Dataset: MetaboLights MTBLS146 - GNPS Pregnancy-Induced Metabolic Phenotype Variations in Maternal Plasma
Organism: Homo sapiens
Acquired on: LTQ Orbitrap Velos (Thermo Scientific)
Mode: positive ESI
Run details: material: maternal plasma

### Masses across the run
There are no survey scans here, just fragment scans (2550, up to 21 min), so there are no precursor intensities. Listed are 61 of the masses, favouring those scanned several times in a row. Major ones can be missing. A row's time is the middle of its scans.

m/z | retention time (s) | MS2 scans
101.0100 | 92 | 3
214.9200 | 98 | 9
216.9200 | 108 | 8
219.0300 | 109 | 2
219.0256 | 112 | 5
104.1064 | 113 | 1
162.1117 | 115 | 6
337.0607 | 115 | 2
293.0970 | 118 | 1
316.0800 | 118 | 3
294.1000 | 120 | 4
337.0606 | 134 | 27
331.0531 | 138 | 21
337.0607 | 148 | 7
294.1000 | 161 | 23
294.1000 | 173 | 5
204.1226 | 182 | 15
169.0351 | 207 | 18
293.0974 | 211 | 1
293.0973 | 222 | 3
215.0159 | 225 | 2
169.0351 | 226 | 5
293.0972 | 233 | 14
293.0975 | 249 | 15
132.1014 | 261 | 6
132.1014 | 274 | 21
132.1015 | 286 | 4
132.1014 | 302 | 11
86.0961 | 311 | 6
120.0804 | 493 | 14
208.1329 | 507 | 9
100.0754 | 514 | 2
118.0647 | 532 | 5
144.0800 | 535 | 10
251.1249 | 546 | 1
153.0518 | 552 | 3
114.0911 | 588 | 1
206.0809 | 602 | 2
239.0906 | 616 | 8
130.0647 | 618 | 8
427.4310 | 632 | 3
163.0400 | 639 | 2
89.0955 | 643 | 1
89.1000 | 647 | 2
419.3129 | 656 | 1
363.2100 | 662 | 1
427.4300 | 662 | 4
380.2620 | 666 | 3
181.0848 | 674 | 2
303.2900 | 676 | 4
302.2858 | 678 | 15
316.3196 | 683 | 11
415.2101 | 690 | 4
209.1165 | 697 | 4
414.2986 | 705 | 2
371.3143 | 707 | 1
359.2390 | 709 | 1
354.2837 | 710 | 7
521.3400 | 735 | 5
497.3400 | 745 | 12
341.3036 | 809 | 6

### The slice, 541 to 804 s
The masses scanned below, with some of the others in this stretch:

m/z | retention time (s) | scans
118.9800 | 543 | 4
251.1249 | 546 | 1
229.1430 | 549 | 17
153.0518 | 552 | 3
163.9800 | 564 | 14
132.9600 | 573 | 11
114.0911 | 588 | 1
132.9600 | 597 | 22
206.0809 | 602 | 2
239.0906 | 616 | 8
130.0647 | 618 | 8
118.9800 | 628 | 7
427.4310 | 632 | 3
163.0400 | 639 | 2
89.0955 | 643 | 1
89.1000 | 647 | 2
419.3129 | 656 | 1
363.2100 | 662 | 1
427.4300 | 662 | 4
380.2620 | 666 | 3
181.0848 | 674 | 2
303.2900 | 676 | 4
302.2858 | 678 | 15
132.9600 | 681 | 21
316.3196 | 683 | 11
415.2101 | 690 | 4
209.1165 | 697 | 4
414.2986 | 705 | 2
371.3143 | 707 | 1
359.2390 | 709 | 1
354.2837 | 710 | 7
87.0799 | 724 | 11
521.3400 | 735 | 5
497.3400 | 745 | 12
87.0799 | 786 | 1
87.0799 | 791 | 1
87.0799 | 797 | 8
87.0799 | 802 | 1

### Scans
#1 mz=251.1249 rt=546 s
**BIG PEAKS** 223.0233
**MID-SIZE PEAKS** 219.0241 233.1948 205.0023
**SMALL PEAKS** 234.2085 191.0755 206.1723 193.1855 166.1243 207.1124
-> Tentative composition C12H20NaO4+. Another ion of the same compound would help confirm this. Much of the strong signal is not assigned to this ion.

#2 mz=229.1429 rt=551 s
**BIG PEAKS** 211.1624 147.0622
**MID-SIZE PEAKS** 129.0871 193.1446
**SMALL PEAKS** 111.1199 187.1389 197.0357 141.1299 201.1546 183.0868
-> Composition C12H21O4+; not identified further. This scan alone may not settle the call. Much of the strong signal is not assigned to this ion.

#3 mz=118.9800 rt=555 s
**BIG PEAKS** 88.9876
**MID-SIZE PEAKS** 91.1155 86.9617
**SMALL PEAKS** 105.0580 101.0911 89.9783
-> Reads as inorganic or metal-containing ion. This scan alone may not settle the call.

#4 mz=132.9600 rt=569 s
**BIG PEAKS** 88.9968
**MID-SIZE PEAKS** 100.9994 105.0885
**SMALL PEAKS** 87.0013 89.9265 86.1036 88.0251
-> Reads as inorganic or metal-containing ion. This scan alone may not settle the call.

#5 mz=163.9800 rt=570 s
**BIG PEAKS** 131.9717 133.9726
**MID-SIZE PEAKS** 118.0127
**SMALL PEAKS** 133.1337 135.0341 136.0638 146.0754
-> Reads as inorganic or metal-containing ion. This scan alone may not settle the call.

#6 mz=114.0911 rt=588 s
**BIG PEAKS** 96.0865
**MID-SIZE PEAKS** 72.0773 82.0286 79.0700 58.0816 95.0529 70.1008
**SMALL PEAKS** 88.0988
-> Tentative composition C6H12NO+. Much of the strong signal is not assigned to this ion.

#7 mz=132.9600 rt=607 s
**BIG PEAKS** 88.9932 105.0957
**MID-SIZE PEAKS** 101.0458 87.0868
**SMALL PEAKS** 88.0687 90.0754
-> Reads as inorganic or metal-containing ion. This scan alone may not settle the call.

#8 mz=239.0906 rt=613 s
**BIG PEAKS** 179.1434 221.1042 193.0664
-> Tentative composition C12H15O5+. This scan alone may not settle the call. Much of the strong signal is not assigned to this ion.

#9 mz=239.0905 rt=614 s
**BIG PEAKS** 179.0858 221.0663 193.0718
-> Tentative composition C12H15O5+. This scan alone may not settle the call. Much of the strong signal is not assigned to this ion.

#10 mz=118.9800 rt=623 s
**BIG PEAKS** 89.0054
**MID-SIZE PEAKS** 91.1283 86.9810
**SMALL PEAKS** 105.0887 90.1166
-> Reads as inorganic or metal-containing ion. This scan alone may not settle the call.

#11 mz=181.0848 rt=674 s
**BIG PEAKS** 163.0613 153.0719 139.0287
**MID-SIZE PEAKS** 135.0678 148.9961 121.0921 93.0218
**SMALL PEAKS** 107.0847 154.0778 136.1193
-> Tentative composition C10H13O3+. This scan alone may not settle the call. Much of the strong signal is not assigned to this ion.

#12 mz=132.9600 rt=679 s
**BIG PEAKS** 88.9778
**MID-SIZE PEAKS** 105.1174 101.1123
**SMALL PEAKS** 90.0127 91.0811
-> Reads as inorganic or metal-containing ion. This scan alone may not settle the call.

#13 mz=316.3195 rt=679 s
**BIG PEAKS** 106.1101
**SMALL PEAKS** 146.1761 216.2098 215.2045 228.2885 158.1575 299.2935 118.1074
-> Tentative composition C19H42NO2+. This scan alone may not settle the call. Much of the strong signal is not assigned to this ion.

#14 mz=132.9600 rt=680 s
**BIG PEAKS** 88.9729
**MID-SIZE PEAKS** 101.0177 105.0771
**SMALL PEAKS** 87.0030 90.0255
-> Reads as inorganic or metal-containing ion. This scan alone may not settle the call.

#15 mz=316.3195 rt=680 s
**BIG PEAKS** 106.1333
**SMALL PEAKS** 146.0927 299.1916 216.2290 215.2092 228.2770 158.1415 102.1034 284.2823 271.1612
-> Tentative composition C19H42NO2+. This scan alone may not settle the call. Much of the strong signal is not assigned to this ion.

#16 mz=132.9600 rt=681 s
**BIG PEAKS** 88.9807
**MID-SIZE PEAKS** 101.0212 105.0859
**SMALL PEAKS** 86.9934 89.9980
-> Reads as inorganic or metal-containing ion. This scan alone may not settle the call.

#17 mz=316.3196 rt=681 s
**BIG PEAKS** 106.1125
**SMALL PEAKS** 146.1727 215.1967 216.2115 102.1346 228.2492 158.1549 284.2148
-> Tentative composition C19H42NO2+. This scan alone may not settle the call. Much of the strong signal is not assigned to this ion.

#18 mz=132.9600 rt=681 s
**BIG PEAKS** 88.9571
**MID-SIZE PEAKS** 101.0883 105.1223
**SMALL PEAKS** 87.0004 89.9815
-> Reads as inorganic or metal-containing ion. This scan alone may not settle the call.

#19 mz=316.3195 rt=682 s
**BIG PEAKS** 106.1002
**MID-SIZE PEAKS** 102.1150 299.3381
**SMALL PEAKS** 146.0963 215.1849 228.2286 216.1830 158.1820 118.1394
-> Tentative composition C19H42NO2+. This scan alone may not settle the call. Much of the strong signal is not assigned to this ion.

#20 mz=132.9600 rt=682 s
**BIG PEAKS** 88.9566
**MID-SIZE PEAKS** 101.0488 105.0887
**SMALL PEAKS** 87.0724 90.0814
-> Reads as inorganic or metal-containing ion. This scan alone may not settle the call.

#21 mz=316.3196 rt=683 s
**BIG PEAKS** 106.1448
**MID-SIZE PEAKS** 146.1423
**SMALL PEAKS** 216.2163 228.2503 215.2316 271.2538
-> Tentative composition C19H42NO2+. This scan alone may not settle the call. Much of the strong signal is not assigned to this ion.

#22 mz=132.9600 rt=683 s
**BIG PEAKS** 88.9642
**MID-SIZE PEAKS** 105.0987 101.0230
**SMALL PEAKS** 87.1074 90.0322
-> Reads as inorganic or metal-containing ion. This scan alone may not settle the call.

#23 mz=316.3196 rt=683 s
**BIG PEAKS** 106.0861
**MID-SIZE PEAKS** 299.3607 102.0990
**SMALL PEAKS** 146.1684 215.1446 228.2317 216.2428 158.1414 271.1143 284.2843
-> Tentative composition C19H42NO2+. This scan alone may not settle the call.
Fragment ions: 228.2317 C14H30NO+ loss of C5H12O

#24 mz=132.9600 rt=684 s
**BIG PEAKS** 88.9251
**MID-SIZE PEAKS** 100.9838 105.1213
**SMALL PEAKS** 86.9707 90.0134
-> Reads as inorganic or metal-containing ion. This scan alone may not settle the call.

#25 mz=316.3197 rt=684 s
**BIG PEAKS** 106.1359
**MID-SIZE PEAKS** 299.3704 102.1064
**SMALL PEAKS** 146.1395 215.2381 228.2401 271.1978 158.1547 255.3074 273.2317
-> Tentative composition C19H42NO2+. This scan alone may not settle the call. Much of the strong signal is not assigned to this ion.

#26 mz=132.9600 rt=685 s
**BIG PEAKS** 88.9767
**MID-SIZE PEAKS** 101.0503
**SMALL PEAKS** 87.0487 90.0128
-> Reads as inorganic or metal-containing ion. This scan alone may not settle the call.

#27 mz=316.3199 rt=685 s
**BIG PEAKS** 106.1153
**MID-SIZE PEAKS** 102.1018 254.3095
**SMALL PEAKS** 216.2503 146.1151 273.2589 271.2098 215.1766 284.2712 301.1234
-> Tentative composition C19H42NO2+. This scan alone may not settle the call. Much of the strong signal is not assigned to this ion.

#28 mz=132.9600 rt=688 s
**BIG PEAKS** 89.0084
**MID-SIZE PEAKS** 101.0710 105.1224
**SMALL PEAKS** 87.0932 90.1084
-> Reads as inorganic or metal-containing ion. This scan alone may not settle the call.

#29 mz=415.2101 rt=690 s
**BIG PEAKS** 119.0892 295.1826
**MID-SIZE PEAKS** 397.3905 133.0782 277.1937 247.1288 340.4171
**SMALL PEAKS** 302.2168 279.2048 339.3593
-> Tentative composition C24H31O6+. This scan alone may not settle the call. Much of the strong signal is not assigned to this ion.

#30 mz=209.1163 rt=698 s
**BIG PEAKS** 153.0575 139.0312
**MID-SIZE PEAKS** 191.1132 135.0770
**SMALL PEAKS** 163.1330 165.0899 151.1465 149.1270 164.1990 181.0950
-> Composition C12H17O3+; not identified further. This scan alone may not settle the call. Much of the strong signal is not assigned to this ion.

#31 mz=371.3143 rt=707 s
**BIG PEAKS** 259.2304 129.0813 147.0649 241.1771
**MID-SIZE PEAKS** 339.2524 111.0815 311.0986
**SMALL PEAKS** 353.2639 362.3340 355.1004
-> Tentative composition C22H43O4+. This scan alone may not settle the call. Much of the strong signal is not assigned to this ion.

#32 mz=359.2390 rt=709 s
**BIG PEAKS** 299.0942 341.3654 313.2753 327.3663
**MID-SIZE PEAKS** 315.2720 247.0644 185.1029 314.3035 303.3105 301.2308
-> Reads as siloxane background ion. This scan alone may not settle the call.

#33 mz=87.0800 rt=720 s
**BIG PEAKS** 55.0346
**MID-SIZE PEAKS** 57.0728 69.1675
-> Composition C5H11O+; not identified further. This scan alone may not settle the call. Much of the strong signal is not assigned to this ion.

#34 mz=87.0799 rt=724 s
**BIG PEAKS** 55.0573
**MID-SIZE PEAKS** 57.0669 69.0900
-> Composition C5H11O+; not identified further. This scan alone may not settle the call. Much of the strong signal is not assigned to this ion.

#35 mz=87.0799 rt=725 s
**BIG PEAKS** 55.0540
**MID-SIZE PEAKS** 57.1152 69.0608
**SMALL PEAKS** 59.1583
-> Likely formula C5H10O ([M+H]+, ion C5H11O+). Class: Organooxygen compounds. This scan alone may not settle the call.
Ranked candidates for C5H10O [M+H]+: Isovaleraldehyde, CC(C)CC=O 14% | 2-methylbutanal, CCC(C)C=O 7% | 2-methyl-3-buten-2-ol, C=CC(C)(C)O 5% | 2-penten-1-ol, CCC=CCO 3% | not listed 71%
Fragment ions: 55.0540 C4H7+ loss of CH4O

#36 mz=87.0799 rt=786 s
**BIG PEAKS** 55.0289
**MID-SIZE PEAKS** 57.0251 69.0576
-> Tentative composition C5H11O+. This scan alone may not settle the call. Much of the strong signal is not assigned to this ion.

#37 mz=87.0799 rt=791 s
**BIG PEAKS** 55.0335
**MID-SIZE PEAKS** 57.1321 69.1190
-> Composition C5H11O+; not identified further. This scan alone may not settle the call. Much of the strong signal is not assigned to this ion.

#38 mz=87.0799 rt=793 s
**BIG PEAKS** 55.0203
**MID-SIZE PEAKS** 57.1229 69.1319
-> Tentative composition C5H11O+. This scan alone may not settle the call. Much of the strong signal is not assigned to this ion.

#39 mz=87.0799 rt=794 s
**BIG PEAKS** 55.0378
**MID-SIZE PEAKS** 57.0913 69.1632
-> Composition C5H11O+; not identified further. This scan alone may not settle the call. Much of the strong signal is not assigned to this ion.

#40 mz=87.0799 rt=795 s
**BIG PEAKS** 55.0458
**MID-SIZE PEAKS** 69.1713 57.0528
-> Tentative composition C5H11O+. This scan alone may not settle the call. Much of the strong signal is not assigned to this ion.

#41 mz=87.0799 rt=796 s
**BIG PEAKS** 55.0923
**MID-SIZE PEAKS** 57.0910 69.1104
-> Composition C5H11O+; not identified further. This scan alone may not settle the call. Much of the strong signal is not assigned to this ion.

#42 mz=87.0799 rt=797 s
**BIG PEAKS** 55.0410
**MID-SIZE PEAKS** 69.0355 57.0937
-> Composition C5H11O+; not identified further. This scan alone may not settle the call. Much of the strong signal is not assigned to this ion.

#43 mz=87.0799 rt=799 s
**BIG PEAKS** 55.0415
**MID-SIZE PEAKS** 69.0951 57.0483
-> Tentative composition C5H11O+. This scan alone may not settle the call. Much of the strong signal is not assigned to this ion.

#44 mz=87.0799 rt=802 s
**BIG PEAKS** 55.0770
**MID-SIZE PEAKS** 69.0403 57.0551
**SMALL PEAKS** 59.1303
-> Composition C5H11O+; not identified further. This scan alone may not settle the call. Much of the strong signal is not assigned to this ion.

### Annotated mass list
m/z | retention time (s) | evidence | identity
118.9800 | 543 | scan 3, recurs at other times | probably an inorganic or metal-containing ion (perhaps background, or a peak's tail)
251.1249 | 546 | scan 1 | tentatively C12H20NaO4+ (the spectrum may be mixed)
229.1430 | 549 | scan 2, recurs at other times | probably C12H21O4+ (the spectrum may be mixed) (perhaps background, or a peak's tail)
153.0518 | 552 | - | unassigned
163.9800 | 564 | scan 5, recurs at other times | probably an inorganic or metal-containing ion (perhaps background, or a peak's tail)
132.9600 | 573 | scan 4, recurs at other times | probably an inorganic or metal-containing ion (perhaps background, or a peak's tail)
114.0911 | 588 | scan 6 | tentatively C6H12NO+ (the spectrum may be mixed)
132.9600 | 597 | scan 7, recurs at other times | probably an inorganic or metal-containing ion (perhaps background, or a peak's tail)
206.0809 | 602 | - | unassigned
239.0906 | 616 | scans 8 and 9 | tentatively C12H15O5+ (the spectrum may be mixed)
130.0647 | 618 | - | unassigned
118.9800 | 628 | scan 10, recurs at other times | probably an inorganic or metal-containing ion (perhaps background, or a peak's tail)
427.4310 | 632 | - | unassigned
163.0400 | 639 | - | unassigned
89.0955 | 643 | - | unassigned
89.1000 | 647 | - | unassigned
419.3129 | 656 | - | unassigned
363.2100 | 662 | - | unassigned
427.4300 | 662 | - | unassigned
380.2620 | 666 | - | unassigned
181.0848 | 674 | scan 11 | tentatively C10H13O3+ (the spectrum may be mixed)
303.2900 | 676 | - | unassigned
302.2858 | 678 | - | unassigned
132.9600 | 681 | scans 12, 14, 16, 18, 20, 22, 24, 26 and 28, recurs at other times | probably an inorganic or metal-containing ion (perhaps background, or a peak's tail)
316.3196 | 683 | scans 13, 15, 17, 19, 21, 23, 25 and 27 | tentatively C19H42NO2+ (the spectrum may be mixed)
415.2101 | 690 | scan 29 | tentatively C24H31O6+ (the spectrum may be mixed)
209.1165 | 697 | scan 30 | probably C12H17O3+ (the spectrum may be mixed)
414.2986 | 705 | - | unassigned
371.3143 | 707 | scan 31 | tentatively C22H43O4+ (the spectrum may be mixed)
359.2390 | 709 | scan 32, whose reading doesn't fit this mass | unassigned
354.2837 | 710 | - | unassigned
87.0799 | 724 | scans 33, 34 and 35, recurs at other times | probably C5H10O [M+H]+ (perhaps background, or a peak's tail)
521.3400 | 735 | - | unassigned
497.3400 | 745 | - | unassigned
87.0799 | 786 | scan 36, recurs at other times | tentatively C5H11O+ (the spectrum may be mixed) (perhaps background, or a peak's tail)
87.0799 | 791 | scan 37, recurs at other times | probably C5H11O+ (the spectrum may be mixed) (perhaps background, or a peak's tail)
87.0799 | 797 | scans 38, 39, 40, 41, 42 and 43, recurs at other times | tentatively C5H11O+ (the spectrum may be mixed) (perhaps background, or a peak's tail)
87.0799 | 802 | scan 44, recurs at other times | probably C5H11O+ (the spectrum may be mixed) (perhaps background, or a peak's tail)